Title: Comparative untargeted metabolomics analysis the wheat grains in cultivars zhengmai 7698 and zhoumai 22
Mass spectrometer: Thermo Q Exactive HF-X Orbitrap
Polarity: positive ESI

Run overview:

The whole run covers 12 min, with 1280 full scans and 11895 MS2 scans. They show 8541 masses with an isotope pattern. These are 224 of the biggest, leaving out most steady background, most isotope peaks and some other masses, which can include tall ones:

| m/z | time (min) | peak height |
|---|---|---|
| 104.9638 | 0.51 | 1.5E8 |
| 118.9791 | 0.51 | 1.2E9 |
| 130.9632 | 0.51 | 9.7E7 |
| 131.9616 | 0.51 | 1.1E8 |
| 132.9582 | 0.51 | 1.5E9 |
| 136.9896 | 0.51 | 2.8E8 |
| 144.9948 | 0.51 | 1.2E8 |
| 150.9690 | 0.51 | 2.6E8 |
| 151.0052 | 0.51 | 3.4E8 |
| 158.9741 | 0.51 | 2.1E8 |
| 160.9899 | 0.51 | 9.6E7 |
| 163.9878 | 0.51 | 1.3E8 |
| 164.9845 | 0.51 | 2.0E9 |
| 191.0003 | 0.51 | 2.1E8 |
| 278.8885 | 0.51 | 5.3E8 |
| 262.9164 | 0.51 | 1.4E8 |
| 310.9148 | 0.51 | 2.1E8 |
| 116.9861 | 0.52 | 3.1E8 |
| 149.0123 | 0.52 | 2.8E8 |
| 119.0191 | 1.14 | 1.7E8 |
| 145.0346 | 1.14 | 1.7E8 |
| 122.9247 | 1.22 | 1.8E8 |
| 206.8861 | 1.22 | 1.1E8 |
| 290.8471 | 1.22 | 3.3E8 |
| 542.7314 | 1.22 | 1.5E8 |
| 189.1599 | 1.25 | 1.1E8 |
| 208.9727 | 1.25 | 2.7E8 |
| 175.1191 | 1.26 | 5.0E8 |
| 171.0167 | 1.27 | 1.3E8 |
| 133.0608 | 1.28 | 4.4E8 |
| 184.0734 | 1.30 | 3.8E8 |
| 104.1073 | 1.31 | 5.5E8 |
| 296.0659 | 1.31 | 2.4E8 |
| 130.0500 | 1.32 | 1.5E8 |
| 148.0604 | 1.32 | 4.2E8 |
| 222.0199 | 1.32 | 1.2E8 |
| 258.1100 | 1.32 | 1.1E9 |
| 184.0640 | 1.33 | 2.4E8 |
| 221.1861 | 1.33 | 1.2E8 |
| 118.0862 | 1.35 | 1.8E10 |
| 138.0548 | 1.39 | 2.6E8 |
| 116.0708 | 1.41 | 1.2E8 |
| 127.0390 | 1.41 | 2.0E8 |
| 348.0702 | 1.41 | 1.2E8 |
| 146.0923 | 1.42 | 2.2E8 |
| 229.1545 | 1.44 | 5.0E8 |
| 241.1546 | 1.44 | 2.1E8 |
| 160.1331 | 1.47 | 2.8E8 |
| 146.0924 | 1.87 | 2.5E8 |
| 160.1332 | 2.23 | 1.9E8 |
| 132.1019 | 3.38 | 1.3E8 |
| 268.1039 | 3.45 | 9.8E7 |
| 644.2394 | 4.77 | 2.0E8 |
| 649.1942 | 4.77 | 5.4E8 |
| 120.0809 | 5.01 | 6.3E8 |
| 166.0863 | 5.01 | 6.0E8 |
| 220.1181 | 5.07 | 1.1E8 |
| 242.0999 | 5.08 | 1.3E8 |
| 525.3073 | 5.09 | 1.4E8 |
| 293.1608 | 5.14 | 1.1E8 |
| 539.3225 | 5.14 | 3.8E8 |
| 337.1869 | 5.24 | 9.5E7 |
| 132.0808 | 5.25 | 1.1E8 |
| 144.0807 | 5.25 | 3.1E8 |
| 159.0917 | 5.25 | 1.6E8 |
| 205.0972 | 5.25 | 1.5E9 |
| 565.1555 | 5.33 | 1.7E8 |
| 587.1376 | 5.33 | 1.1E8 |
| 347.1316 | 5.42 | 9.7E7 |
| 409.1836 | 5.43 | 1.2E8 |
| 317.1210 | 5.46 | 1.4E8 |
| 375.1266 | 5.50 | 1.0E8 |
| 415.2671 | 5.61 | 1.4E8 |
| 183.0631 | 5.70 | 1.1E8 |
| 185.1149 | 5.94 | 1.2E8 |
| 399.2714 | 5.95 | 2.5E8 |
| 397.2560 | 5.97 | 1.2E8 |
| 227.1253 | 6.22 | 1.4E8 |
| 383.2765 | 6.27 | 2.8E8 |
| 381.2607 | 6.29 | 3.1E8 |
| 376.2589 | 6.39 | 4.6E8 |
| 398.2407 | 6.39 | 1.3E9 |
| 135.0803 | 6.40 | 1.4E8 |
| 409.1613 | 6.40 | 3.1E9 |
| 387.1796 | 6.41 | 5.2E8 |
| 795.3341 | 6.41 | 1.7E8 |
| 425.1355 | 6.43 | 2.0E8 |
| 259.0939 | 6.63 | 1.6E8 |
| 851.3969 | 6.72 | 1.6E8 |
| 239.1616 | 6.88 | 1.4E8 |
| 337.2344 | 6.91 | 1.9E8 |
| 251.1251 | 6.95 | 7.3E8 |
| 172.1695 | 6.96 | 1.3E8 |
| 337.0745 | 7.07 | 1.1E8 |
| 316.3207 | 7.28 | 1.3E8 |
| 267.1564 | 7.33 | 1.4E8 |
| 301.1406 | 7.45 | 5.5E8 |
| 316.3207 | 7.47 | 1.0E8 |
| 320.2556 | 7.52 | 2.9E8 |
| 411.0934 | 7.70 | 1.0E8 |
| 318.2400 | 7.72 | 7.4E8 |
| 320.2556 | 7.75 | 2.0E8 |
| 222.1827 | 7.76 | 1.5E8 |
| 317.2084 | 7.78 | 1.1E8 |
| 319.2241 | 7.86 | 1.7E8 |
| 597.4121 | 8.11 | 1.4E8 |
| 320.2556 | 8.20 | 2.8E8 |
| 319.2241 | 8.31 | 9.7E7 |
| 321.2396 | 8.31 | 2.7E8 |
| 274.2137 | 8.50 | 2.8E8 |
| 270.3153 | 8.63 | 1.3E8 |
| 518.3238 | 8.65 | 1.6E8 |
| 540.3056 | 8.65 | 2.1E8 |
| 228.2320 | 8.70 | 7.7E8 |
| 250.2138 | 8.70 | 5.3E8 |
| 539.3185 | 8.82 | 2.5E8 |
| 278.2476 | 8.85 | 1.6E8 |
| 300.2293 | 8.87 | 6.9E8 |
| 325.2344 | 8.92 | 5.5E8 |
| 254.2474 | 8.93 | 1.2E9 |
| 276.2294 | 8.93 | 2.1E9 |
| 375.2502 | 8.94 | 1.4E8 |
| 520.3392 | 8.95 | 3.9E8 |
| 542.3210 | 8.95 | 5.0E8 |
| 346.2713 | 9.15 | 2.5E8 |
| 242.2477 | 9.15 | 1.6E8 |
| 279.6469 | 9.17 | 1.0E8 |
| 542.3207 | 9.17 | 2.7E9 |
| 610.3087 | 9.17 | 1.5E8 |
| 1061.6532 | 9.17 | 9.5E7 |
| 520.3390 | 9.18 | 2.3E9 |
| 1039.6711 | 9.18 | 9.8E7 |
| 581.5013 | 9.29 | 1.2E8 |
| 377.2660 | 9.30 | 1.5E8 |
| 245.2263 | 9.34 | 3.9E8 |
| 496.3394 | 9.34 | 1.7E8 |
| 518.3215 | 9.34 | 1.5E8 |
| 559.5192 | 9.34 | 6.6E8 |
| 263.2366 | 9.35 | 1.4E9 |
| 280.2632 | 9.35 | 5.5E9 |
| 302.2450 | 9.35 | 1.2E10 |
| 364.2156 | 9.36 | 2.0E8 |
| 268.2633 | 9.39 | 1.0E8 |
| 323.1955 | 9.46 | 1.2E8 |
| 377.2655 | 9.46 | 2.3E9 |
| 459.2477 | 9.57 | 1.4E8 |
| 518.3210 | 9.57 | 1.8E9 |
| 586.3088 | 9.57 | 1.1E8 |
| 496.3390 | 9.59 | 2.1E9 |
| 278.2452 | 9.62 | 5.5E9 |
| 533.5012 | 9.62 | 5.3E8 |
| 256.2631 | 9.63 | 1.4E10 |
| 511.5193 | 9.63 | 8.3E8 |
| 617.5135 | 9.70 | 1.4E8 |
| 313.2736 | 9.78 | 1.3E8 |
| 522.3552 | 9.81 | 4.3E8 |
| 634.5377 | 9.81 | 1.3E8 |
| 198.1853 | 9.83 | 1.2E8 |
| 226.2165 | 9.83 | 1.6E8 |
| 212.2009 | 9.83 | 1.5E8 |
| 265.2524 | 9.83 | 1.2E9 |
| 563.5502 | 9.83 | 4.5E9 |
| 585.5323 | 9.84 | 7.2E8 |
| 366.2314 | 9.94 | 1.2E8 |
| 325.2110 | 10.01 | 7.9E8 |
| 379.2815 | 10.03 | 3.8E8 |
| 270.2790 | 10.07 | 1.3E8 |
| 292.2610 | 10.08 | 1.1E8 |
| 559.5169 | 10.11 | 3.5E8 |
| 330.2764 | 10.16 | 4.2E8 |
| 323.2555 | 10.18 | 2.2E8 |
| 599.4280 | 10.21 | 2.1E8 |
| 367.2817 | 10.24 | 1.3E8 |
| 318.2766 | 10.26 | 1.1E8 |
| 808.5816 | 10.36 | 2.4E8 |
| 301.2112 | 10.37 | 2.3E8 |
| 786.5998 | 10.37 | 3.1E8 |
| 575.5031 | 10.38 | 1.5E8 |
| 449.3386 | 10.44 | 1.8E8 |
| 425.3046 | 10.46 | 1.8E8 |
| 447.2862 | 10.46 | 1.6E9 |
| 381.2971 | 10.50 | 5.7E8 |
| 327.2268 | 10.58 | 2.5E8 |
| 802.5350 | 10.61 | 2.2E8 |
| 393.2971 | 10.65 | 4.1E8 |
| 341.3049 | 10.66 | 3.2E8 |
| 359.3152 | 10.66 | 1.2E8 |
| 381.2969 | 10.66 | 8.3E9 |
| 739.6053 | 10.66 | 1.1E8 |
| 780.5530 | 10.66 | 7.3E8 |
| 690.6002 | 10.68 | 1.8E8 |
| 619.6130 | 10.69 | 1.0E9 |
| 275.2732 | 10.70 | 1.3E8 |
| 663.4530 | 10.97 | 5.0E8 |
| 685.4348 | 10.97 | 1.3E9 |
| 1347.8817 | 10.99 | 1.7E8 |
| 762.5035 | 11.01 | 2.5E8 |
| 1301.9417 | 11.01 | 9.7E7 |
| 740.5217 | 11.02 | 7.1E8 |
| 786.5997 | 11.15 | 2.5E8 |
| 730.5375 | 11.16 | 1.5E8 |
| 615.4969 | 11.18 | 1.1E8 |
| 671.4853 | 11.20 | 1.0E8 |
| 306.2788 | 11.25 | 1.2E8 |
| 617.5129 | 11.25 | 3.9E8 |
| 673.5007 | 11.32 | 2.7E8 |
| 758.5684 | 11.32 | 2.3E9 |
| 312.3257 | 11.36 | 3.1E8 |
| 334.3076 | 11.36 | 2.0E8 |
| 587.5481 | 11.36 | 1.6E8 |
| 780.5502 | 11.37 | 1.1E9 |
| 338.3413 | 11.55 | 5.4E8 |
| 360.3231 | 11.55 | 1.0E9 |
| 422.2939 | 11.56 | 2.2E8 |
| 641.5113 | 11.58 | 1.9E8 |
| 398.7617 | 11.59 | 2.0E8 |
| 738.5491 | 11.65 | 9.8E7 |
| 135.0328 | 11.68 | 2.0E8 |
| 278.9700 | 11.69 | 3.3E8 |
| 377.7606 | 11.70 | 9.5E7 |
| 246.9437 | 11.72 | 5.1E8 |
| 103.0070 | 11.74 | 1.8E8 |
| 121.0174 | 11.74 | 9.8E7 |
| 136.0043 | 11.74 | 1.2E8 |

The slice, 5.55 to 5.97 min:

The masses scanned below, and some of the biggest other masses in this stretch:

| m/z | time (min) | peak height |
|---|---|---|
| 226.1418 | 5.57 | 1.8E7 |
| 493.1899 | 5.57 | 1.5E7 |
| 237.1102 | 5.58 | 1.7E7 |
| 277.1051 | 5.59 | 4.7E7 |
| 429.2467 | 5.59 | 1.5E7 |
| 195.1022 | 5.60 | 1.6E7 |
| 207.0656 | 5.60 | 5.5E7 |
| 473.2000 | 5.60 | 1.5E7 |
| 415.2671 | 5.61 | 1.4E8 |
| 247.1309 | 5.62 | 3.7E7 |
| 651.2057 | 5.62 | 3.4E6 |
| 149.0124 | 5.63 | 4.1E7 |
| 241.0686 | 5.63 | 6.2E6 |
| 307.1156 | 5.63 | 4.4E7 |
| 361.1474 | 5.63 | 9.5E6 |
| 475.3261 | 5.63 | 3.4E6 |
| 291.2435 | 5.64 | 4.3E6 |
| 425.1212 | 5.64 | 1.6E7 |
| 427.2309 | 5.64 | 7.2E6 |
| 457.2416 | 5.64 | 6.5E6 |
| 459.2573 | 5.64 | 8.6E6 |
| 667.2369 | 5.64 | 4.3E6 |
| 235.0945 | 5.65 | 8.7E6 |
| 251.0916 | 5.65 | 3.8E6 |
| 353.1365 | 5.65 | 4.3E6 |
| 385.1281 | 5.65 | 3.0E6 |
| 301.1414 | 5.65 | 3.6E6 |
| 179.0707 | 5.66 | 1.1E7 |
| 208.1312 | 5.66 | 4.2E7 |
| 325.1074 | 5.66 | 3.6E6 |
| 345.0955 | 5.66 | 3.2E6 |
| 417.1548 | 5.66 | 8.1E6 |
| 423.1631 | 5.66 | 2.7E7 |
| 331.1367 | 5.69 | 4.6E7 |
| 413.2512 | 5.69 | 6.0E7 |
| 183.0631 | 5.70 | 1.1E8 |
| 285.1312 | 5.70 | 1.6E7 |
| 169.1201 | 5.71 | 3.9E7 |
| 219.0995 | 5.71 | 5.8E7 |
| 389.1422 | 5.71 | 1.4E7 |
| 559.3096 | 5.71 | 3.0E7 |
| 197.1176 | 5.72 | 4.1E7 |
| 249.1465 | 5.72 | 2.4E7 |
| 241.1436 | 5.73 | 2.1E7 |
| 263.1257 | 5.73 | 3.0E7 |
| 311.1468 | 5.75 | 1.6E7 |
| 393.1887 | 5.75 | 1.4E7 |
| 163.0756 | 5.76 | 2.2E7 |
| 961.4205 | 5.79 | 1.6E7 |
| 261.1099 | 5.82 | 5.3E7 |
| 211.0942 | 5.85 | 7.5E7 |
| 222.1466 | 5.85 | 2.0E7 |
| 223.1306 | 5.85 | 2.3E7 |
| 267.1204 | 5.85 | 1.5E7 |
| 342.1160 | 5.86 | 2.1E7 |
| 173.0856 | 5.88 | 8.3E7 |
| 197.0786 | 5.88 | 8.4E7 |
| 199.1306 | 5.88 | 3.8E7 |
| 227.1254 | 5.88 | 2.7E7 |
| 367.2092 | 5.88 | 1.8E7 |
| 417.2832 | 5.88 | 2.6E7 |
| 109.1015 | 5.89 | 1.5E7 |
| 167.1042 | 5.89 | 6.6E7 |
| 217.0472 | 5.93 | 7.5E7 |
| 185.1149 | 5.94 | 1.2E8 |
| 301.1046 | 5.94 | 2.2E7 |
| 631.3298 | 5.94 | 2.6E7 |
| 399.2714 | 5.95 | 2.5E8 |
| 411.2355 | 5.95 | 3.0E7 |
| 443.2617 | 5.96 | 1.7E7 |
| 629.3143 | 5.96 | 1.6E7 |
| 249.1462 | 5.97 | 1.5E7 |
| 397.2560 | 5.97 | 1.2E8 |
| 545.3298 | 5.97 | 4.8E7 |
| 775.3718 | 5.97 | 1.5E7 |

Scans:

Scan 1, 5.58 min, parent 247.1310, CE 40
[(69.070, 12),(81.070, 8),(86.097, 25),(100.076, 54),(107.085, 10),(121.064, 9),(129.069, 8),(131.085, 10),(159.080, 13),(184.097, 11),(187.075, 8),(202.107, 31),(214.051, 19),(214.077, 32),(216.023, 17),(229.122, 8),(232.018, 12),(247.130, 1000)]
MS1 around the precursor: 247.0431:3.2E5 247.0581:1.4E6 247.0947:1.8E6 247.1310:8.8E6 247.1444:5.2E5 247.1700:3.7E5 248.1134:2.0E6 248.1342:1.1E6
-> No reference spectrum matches. Formula: undetermined. Losses from the precursor: H2O to 229.122. Fragments with one fitting formula: 100.076 C5H10NO+, 86.097 C5H12N+, 81.070 C6H9+, 69.070 C5H9+. Commonly read as 86.097 (leucine or isoleucine immonium), though other structures fit.

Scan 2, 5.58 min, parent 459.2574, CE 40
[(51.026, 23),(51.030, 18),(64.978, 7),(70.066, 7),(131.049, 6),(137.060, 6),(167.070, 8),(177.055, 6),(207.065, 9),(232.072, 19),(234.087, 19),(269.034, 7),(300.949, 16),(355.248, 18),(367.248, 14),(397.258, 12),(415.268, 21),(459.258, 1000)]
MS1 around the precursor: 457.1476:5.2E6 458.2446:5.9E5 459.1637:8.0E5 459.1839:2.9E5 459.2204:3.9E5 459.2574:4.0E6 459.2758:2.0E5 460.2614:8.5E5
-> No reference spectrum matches. Formula: undetermined. Losses from the precursor: CO2 to 415.268. Fragments with one fitting formula: 70.066 C4H8N+. Commonly read as 70.066 (proline immonium), though other structures fit.

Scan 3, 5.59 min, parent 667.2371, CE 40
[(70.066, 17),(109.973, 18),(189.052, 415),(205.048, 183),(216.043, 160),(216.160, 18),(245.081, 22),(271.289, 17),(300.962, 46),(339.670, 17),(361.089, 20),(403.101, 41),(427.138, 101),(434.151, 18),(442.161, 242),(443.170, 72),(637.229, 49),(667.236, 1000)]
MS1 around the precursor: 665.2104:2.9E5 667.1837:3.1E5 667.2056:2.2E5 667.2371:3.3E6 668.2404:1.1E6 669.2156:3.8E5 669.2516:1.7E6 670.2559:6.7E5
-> Ion C33H40NaO13+, likely [M+Na]+ of C33H40O13; structure open. Estimated probability 0.94. Likely class: Furanoid lignans.
Annotated peaks:
  m/z 189.052 C9H10NaO3+
  m/z 205.048 C9H10NaO4+
  m/z 216.043 C12H8O4+•
  m/z 245.081 C14H13O4+
  m/z 361.089 C16H18NaO8+
  m/z 637.229 C32H38NaO12+ (loss of CH2O)
  m/z 667.236 C33H40NaO13+ (precursor)
Candidates for C33H40O13 [M+Na]+, with the chance of each:
  COc1cc(C2OCC3C(c4cc(OC)c(OC(CO)C(O)c5ccc(OC)c(O)c5OC)c(OC)c4)OCC23)cc(OC)c1O, p=0.06
  COc1cc(C(O)C(CO)Oc2c(OC)cc(C3OCC4C(c5cc(OC)c(O)c(OC)c5)OCC34)cc2OC)cc(OC)c1O, p=0.05
  COc1cc(CC2COC(c3cc(OC)c(OC(CO)C(=O)c4cc(OC)c(O)c(OC)c4)c(OC)c3)C2CO)cc(OC)c1O (in silico), p=0.03
  other, p=0.86

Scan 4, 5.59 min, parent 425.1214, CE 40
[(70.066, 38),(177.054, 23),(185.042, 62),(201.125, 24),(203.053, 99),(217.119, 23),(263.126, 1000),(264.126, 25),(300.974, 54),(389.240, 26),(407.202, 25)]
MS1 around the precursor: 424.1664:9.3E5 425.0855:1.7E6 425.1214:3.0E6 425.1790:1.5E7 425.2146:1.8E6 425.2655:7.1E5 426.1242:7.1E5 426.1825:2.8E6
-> Best ion formula, uncertain: C23H21O8+. May be an in-source fragment. The spectrum may be mixed.

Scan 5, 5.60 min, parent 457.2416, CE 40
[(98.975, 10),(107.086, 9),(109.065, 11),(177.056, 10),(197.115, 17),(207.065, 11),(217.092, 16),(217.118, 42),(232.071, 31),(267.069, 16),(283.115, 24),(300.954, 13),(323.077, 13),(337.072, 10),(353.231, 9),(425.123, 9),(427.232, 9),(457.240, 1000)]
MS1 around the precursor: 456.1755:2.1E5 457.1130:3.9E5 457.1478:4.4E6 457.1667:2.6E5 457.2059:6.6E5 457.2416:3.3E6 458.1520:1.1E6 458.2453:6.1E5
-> Best ion formula, uncertain: C19H33N6O7+. This spectrum alone may not be enough to confirm it. Estimated probability 0.55. The spectrum may be mixed.
Annotated peaks:
  m/z 107.086 C8H11+
  m/z 109.065 C7H9O+
  m/z 197.115 C7H13N6O+
  m/z 207.065 C11H11O4+
  m/z 283.115 C10H15N6O4+
  m/z 427.232 C18H31N6O6+ (loss of CH2O)
  m/z 457.240 C19H33N6O7+ (precursor)

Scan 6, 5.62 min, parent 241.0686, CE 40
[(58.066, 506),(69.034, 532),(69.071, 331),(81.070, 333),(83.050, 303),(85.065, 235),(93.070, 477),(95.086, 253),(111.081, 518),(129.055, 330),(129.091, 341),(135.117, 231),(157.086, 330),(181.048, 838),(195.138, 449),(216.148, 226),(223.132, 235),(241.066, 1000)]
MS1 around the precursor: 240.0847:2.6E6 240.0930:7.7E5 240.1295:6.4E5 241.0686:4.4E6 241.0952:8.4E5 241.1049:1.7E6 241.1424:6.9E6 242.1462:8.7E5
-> Ion C9H14NaO6+, likely [M+Na]+ of C9H14O6; structure open. This scan alone may not settle the call. Estimated probability 0.77. The spectrum may be mixed.
Annotated peaks:
  m/z 69.034 C4H5O+
  m/z 69.071 C5H9+
  m/z 81.070 C6H9+
  m/z 83.050 C5H7O+
  m/z 85.065 C5H9O+
  m/z 93.070 C7H9+
  m/z 95.086 C7H11+
  m/z 111.081 C7H11O+
  m/z 129.055 C6H9O3+
  m/z 129.091 C7H13O2+
  m/z 157.086 C8H13O3+ (loss of CHNaO3)
  m/z 181.048 C7H10NaO4+ (loss of C2H4O2)
  m/z 241.066 C9H14NaO6+ (precursor)

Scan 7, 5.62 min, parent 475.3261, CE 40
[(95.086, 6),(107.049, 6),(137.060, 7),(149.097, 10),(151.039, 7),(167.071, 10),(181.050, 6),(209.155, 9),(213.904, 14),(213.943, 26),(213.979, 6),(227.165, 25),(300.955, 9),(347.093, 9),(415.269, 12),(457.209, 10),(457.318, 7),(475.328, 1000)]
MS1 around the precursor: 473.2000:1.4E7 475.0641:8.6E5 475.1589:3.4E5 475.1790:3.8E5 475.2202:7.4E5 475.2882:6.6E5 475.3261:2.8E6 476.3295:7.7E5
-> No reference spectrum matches. Formula: undetermined. Fragments with one fitting formula: 149.097 C10H13O+, 107.049 C7H7O+, 95.086 C7H11+. The spectrum may be mixed.

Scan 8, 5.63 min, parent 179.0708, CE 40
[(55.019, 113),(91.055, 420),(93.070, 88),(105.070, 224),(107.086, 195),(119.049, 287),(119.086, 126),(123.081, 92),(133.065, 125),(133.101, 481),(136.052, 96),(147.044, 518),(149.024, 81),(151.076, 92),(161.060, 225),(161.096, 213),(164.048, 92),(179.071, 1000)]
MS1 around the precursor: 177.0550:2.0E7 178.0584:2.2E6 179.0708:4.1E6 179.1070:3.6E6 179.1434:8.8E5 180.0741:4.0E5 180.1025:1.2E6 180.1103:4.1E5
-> [M+H]+ of C10H10O3; a weak lead is Methyl 4-hydroxycinnamate, COC(=O)C=Cc1ccc(O)cc1 or something close to it. Estimated probability 0.52. The spectrum may be mixed.
Annotated peaks:
  m/z 55.019 C3H3O+
  m/z 91.055 C7H7+ (loss of C3H4O3)
  m/z 93.070 C7H9+ (loss of C3H2O3)
  m/z 105.070 C8H9+ (loss of C2H2O3)
  m/z 107.086 C8H11+ (loss of C2O3)
  m/z 119.049 C8H7O+ (loss of C2H4O2)
  m/z 123.081 C8H11O+ (loss of C2O2)
  m/z 133.065 C9H9O+ (loss of CH2O2)
  m/z 136.052 C8H8O2+•
  m/z 147.044 C9H7O2+ (loss of CH4O)
  m/z 149.024 C8H5O3+ (loss of C2H6)
  m/z 151.076 C9H11O2+ (loss of CO)
  m/z 161.060 C10H9O2+ (loss of H2O)
  m/z 164.048 C9H8O3+•
  m/z 179.071 C10H11O3+ (precursor)
Candidates for C10H10O3 [M+H]+, with the chance of each:
  Methyl 4-hydroxycinnamate, COC(=O)C=Cc1ccc(O)cc1, p=0.38
  Coniferyl aldehyde, COc1cc(C=CC=O)ccc1O, p=0.07
  other, p=0.55

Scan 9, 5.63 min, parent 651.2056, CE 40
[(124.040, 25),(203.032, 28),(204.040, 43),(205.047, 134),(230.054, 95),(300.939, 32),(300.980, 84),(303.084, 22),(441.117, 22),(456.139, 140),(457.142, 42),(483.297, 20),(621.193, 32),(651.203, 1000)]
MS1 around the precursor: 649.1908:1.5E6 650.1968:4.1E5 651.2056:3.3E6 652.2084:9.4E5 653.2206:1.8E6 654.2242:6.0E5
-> Ion C32H36NaO13+, likely [M+Na]+ of C32H36O13; structure open. This scan alone may not settle the call. Estimated probability 0.72.
Annotated peaks:
  m/z 203.032 C9H8NaO4+
  m/z 204.040 C9H9NaO4+•
  m/z 205.047 C9H10NaO4+
  m/z 300.980 C8H6NaO11+
  m/z 303.084 C14H16NaO6+
  m/z 456.139 C22H25NaO9+•
  m/z 621.193 C31H34NaO12+ (loss of CH2O)
  m/z 651.203 C32H36NaO13+ (precursor)

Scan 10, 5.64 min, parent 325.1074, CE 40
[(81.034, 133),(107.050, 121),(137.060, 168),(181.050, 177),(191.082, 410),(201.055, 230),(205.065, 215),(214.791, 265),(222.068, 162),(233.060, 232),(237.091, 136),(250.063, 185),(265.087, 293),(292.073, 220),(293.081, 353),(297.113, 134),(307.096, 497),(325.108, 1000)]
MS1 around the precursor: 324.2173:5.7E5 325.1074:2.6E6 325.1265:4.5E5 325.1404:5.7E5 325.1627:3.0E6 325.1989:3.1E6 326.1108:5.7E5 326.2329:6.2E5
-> Ion formula C19H17O5+; adduct and structure open. Estimated probability 1.00. The spectrum may be mixed.
Annotated peaks:
  m/z 81.034 C5H5O+
  m/z 107.050 C7H7O+
  m/z 137.060 C8H9O2+
  m/z 181.050 C9H9O4+
  m/z 201.055 C12H9O3+
  m/z 205.065 C15H9O+
  m/z 222.068 C15H10O2+•
  m/z 233.060 C16H9O2+ (loss of C3H8O3)
  m/z 237.091 C16H13O2+ (loss of C3H4O3)
  m/z 250.063 C16H10O3+•
  m/z 265.087 C17H13O3+ (loss of C2H4O2)
  m/z 292.073 C18H12O4+•
  m/z 293.081 C18H13O4+ (loss of CH4O)
  m/z 297.113 C18H17O4+ (loss of CO)
  m/z 325.108 C19H17O5+ (precursor)
Candidates, with the chance of each:
  COc1cc(-c2cc3cc(C=CC=O)cc(OC)c3o2)ccc1O as [M+H]+, p=0.10
  Decarboxylated 8,5'-diferulic acid, COc1cc(C=Cc2cc(C=CC(=O)O)cc(OC)c2O)ccc1O as [M+H-H2O]+, p=0.05
  other, p=0.85

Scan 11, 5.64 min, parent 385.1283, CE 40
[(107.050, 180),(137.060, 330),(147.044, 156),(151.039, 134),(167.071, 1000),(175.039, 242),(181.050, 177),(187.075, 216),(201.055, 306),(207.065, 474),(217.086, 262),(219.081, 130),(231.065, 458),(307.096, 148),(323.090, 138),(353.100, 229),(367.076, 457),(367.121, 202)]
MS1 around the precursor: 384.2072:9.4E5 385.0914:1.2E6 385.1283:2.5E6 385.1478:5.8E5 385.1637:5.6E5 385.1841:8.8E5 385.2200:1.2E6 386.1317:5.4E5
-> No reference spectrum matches. Formula: undetermined. Fragments with one fitting formula: 107.050 C7H7O+. The spectrum may be mixed.

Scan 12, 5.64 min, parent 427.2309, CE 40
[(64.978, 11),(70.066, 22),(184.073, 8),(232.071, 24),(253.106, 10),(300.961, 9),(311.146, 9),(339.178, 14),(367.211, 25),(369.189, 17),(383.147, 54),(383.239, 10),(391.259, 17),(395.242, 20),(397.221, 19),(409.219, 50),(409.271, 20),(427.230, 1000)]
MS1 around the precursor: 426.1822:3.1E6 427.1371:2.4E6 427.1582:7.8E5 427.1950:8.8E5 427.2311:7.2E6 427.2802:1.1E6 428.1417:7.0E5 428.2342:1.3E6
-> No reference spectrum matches. Formula: undetermined. Losses from the precursor: CH2O to 397.221, C2H4O2 to 367.211. Fragments with one fitting formula: 70.066 C4H8N+. Commonly read as 70.066 (proline immonium), though other structures fit.

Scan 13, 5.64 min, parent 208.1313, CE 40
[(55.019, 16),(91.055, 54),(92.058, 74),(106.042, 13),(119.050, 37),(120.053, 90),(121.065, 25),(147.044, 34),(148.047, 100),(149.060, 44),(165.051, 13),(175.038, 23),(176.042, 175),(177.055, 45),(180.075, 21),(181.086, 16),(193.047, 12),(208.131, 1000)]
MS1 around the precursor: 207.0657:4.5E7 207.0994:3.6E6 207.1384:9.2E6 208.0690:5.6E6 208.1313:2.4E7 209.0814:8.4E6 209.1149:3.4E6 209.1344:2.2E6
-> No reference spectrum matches. Formula: undetermined. Fragments with one fitting formula: 55.019 C3H3O+.

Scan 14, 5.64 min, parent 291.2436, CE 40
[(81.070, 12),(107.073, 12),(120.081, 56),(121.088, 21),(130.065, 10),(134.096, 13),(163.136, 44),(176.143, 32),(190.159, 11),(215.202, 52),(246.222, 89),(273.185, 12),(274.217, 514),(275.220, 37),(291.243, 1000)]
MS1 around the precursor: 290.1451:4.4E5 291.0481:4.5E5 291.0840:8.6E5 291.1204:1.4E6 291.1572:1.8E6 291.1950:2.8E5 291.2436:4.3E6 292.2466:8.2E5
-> Ion C18H31N2O+, likely [M+H]+ of C18H30N2O; structure open. Estimated probability 0.73. Likely class: Pyridines and derivatives. The spectrum may be mixed.
Annotated peaks:
  m/z 120.081 C8H10N+
  m/z 176.143 C12H18N+
  m/z 246.222 C17H28N+ (loss of CH3NO)
  m/z 274.217 C18H28NO+ (loss of NH3)
  m/z 291.243 C18H31N2O+ (precursor)

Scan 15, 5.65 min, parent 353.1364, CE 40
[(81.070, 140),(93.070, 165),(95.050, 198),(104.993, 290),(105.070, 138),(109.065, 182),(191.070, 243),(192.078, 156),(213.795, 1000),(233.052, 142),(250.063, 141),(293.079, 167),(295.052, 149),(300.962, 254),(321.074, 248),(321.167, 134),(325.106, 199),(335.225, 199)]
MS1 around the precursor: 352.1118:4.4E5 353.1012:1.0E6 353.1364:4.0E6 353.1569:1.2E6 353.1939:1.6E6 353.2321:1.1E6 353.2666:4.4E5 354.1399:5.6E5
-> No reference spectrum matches. Formula: undetermined. Fragments with one fitting formula: 105.070 C8H9+, 95.050 C6H7O+, 93.070 C7H9+, 81.070 C6H9+. The spectrum may be mixed.

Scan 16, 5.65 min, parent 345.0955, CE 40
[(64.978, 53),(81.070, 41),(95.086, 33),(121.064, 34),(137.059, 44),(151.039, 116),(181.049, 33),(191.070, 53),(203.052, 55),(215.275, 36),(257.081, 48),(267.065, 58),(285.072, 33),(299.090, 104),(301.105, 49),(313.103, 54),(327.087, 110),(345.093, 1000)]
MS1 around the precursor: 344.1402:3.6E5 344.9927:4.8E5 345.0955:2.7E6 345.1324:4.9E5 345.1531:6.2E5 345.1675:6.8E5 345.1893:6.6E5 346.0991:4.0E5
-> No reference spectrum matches. Formula: undetermined. Losses from the precursor: H2O to 327.087, CH2O2 to 299.090. Fragments with one fitting formula: 95.086 C7H11+, 81.070 C6H9+. The spectrum may be mixed.

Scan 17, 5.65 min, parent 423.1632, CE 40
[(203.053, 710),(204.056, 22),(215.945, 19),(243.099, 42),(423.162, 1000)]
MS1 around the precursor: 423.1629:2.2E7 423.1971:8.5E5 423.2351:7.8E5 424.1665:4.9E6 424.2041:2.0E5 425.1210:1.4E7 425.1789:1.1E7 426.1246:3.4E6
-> Ion C19H28NaO9+, likely [M+Na]+ of C19H28O9; structure open. Estimated probability 0.85.
Annotated peaks:
  m/z 203.053 C6H12NaO6+
  m/z 243.099 C13H16NaO3+
  m/z 423.162 C19H28NaO9+ (precursor)

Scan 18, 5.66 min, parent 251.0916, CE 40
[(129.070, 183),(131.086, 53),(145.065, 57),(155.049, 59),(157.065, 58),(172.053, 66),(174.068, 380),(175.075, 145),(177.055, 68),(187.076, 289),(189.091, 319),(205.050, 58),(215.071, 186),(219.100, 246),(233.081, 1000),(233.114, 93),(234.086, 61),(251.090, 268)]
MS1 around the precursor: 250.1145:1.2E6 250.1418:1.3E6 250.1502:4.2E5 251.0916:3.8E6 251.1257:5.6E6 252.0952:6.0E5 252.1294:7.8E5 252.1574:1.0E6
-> Ion C13H15O5+, likely [M+H]+ of C13H14O5; structure open. Estimated probability 0.91.
Annotated peaks:
  m/z 129.070 C10H9+
  m/z 131.086 C10H11+
  m/z 145.065 C10H9O+
  m/z 155.049 C11H7O+
  m/z 157.065 C11H9O+ (loss of C2H6O4)
  m/z 174.068 C11H10O2+•
  m/z 175.075 C11H11O2+ (loss of C2H4O3)
  m/z 177.055 C10H9O3+ (loss of C3H6O2)
  m/z 187.076 C12H11O2+ (loss of CH2O2 + H2O)
  m/z 189.091 C12H13O2+ (loss of CH2O3)
  m/z 205.050 C11H9O4+ (loss of C2H6O)
  m/z 215.071 C13H11O3+ (loss of 2 H2O)
  m/z 233.081 C13H13O4+ (loss of H2O)
  m/z 251.090 C13H15O5+ (precursor)
Candidates for C13H14O5 [M+H]+, with the chance of each:
  Citrinin, CC1=C2C(=COC(C)C2C)C(=O)C(C(=O)O)=C1O, p=0.35
  other, p=0.65

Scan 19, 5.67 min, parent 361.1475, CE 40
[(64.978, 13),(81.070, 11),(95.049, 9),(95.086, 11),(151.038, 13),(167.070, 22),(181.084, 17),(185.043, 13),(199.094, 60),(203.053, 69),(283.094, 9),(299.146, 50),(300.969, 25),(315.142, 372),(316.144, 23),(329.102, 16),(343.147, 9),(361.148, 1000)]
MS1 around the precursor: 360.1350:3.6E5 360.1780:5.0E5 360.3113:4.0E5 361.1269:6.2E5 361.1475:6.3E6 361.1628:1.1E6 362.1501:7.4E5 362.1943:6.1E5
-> Ion C14H26NaO9+, likely [M+Na]+ of C14H26O9; structure open. Estimated probability 0.94.
Annotated peaks:
  m/z 167.070 C9H11O3+
  m/z 181.084 C8H14NaO3+
  m/z 199.094 C8H16NaO4+
  m/z 203.053 C6H12NaO6+
  m/z 299.146 C13H24NaO6+ (loss of CH2O3)
  m/z 315.142 C13H24NaO7+ (loss of CH2O2)
  m/z 361.148 C14H26NaO9+ (precursor)

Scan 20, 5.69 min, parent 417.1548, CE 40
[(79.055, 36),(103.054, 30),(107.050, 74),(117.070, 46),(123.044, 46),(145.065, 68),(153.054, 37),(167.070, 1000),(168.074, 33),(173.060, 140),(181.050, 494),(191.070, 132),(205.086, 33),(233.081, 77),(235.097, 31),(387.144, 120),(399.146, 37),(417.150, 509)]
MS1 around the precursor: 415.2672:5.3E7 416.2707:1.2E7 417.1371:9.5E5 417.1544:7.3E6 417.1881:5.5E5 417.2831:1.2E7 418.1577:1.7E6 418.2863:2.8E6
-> Ion formula C22H25O8+; adduct and structure open. Estimated probability 0.99.
Annotated peaks:
  m/z 107.050 C7H7O+
  m/z 117.070 C9H9+
  m/z 123.044 C7H7O2+
  m/z 145.065 C10H9O+
  m/z 167.070 C9H11O3+
  m/z 173.060 C11H9O2+
  m/z 181.050 C9H9O4+
  m/z 191.070 C11H11O3+
  m/z 233.081 C13H13O4+
  m/z 387.144 C21H23O7+ (loss of CH2O)
Candidates for C22H26O9 [M+H-H2O]+, with the chance of each:
  Ciwujiatone, COc1cc(C(=O)C2COC(c3cc(OC)c(O)c(OC)c3)C2CO)cc(OC)c1O, p=0.34
  other, p=0.66

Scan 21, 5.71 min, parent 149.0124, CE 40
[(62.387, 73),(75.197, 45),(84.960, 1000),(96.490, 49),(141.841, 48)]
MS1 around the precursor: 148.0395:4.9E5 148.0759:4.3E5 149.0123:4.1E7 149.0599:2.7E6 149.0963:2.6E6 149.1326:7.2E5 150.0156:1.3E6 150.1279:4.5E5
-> Likely calcium adduct ion: CaC3H9O4+. This scan alone may not settle the call. Estimated probability 0.94.

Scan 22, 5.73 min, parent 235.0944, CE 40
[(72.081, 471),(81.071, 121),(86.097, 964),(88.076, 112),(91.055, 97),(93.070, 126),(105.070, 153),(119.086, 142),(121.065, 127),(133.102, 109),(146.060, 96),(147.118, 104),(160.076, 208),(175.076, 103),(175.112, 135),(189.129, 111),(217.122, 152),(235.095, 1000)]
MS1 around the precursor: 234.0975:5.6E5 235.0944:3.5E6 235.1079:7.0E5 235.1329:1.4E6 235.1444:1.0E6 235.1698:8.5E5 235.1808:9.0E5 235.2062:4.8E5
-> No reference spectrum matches. Formula: undetermined. Fragments with one fitting formula: 133.102 C10H13+, 121.065 C8H9O+, 119.086 C9H11+, 105.070 C8H9+, 93.070 C7H9+, 91.055 C7H7+, 88.076 C4H10NO+, 86.097 C5H12N+, 81.071 C6H9+, 72.081 C4H10N+. Commonly read as 86.097 (leucine or isoleucine immonium), though other structures fit. The spectrum may be mixed.

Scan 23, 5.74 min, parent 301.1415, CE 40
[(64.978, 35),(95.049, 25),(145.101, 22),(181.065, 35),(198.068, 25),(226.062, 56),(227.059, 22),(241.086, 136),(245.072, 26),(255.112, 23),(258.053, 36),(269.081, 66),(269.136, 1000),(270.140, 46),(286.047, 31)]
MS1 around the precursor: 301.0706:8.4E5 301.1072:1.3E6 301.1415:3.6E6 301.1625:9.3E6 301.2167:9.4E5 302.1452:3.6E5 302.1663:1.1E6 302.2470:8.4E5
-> Best ion formula, uncertain: C16H22NaO4+. This scan alone may not settle the call. The spectrum may be mixed.

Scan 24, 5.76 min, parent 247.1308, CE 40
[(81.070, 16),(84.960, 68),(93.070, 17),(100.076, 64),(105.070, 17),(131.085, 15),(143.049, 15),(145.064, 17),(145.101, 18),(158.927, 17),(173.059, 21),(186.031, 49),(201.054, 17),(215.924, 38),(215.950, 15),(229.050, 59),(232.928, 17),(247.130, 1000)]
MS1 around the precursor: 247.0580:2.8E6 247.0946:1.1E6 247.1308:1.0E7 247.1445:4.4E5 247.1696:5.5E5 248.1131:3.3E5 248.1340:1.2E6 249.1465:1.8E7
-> Best ion formula, uncertain: C13H20NaO3+. This scan alone may not settle the call.

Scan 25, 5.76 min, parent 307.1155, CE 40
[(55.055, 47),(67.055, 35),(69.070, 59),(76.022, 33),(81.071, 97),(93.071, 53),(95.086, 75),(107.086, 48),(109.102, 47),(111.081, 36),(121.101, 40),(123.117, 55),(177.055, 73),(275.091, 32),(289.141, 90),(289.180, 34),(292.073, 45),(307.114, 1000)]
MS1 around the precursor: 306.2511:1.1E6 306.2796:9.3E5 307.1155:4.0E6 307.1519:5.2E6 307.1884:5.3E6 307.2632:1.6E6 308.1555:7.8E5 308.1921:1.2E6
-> Best ion formula, uncertain: C14H20NaO6+. Estimated probability 0.63. The spectrum may be mixed.
Annotated peaks:
  m/z 55.055 C4H7+
  m/z 67.055 C5H7+
  m/z 69.070 C5H9+
  m/z 81.071 C6H9+
  m/z 93.071 C7H9+
  m/z 95.086 C7H11+
  m/z 107.086 C8H11+
  m/z 109.102 C8H13+
  m/z 111.081 C7H11O+
  m/z 121.101 C9H13+
  m/z 123.117 C9H15+
  m/z 177.055 C10H9O3+
  m/z 307.114 C14H20NaO6+ (precursor)

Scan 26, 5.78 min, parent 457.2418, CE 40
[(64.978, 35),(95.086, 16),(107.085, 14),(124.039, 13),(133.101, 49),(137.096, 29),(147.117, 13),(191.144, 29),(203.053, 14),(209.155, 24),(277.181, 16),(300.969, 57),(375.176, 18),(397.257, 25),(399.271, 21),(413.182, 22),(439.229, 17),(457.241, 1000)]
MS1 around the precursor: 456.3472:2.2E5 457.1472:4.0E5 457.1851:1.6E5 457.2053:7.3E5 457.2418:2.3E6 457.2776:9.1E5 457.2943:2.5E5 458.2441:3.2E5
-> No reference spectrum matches. Formula: undetermined. Fragments with one fitting formula: 147.117 C11H15+, 133.101 C10H13+, 107.085 C8H11+, 95.086 C7H11+. The spectrum may be mixed.

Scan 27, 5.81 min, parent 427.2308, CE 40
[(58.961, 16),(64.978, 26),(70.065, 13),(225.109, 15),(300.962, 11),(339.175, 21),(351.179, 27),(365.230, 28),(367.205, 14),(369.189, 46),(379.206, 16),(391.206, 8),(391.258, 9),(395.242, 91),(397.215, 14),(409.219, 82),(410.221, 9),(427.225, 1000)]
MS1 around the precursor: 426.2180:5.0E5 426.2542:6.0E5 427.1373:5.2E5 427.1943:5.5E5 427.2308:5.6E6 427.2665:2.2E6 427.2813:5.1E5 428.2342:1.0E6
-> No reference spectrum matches. Formula: undetermined. Fragments with one fitting formula: 70.065 C4H8N+.

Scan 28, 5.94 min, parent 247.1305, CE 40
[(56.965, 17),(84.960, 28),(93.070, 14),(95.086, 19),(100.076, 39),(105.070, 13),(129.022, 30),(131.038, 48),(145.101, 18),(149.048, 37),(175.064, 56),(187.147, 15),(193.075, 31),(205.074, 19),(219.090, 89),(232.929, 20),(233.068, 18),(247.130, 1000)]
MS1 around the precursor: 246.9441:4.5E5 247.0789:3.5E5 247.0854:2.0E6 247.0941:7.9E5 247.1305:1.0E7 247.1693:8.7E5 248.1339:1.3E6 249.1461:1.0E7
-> Ion C13H20NaO3+, likely [M+Na]+ of C13H20O3; structure open.

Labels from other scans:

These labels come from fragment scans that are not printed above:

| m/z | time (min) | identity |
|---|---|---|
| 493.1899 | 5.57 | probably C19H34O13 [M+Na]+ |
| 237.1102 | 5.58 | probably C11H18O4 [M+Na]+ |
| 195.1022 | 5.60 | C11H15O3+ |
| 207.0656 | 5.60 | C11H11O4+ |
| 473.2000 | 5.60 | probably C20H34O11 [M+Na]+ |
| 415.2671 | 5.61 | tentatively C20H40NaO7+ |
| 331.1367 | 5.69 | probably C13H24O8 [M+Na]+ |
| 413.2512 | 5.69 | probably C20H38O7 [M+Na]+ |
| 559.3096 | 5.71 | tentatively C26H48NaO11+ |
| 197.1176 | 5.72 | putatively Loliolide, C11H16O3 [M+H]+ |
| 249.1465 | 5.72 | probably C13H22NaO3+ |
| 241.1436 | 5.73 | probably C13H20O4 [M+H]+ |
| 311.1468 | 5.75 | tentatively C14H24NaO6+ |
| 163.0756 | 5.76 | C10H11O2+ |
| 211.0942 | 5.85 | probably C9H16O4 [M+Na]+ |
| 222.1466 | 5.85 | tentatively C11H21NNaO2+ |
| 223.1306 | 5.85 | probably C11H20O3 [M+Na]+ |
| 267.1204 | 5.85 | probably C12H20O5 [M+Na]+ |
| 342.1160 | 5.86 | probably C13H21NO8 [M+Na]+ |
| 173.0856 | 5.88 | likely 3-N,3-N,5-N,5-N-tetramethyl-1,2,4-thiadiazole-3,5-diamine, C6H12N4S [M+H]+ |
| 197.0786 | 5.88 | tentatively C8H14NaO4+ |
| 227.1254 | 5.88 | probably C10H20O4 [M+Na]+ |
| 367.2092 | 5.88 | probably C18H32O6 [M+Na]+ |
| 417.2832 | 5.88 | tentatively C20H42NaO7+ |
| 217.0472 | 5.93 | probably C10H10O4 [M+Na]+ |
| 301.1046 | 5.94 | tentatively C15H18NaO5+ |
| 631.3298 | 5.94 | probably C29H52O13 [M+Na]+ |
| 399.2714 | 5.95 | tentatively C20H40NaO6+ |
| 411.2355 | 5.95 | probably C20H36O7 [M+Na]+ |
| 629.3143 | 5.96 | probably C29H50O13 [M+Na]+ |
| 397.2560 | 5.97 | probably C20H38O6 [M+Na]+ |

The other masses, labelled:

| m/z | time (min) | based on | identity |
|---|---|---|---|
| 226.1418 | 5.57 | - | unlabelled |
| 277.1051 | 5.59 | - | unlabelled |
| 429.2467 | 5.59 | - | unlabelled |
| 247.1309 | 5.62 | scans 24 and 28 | probably C13H20O3 [M+Na]+ |
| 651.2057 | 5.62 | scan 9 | probably C32H36O13 [M+Na]+ |
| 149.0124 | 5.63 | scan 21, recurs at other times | probably a calcium adduct ion (perhaps background, or a peak's tail) |
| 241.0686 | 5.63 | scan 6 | probably C9H14O6 [M+Na]+ (the spectrum may be mixed) |
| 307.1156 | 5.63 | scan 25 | tentatively C14H20NaO6+ (the spectrum may be mixed) |
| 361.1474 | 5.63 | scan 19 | probably C14H26O9 [M+Na]+ |
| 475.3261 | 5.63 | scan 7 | unlabelled |
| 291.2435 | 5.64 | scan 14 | probably C18H30N2O [M+H]+ (the spectrum may be mixed) |
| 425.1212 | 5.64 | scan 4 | tentatively C23H21O8+ (the spectrum may be mixed) |
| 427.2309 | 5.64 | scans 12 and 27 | unlabelled |
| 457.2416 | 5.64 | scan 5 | tentatively C19H33N6O7+ (the spectrum may be mixed) |
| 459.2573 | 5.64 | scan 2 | unlabelled |
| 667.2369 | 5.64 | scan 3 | probably C33H40O13 [M+Na]+ |
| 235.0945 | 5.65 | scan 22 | unlabelled |
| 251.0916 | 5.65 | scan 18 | probably C13H14O5 [M+H]+ |
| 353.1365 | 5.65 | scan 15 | unlabelled |
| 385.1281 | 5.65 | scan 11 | unlabelled |
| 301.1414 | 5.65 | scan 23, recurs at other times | tentatively C16H22NaO4+ (the spectrum may be mixed) (perhaps background, or a peak's tail) |
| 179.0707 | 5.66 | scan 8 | tentatively Methyl 4-hydroxycinnamate or an isomer, C10H10O3 [M+H]+ (the spectrum may be mixed) |
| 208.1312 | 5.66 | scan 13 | unlabelled |
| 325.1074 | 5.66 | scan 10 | C19H17O5+ (the spectrum may be mixed) |
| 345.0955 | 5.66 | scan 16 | unlabelled |
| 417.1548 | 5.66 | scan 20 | C22H25O8+ |
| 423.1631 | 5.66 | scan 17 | probably C19H28O9 [M+Na]+ |
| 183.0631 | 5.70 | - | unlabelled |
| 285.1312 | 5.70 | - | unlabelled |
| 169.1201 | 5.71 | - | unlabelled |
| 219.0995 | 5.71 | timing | probably [M+Na]+ of the molecule that gives 197.1176 (putatively Loliolide) |
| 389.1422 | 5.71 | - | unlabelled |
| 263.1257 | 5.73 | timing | probably [M+Na]+ of the molecule that gives 241.1436 (C13H20O4) |
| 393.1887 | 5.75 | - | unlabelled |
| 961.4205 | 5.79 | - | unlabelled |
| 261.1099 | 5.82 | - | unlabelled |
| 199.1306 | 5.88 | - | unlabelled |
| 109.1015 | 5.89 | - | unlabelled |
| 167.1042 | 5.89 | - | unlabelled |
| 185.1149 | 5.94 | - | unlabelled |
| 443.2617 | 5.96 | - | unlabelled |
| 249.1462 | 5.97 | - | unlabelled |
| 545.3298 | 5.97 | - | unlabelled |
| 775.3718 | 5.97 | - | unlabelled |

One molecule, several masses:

- At 5.72 min, 2 masses probably come from one molecule, putatively Loliolide (C11H16O3): 197.1176 [M+H]+ and 219.0995 [M+Na]+.
- At 5.73 min, 2 masses probably come from one molecule, C13H20O4: 241.1436 [M+H]+ and 263.1257 [M+Na]+.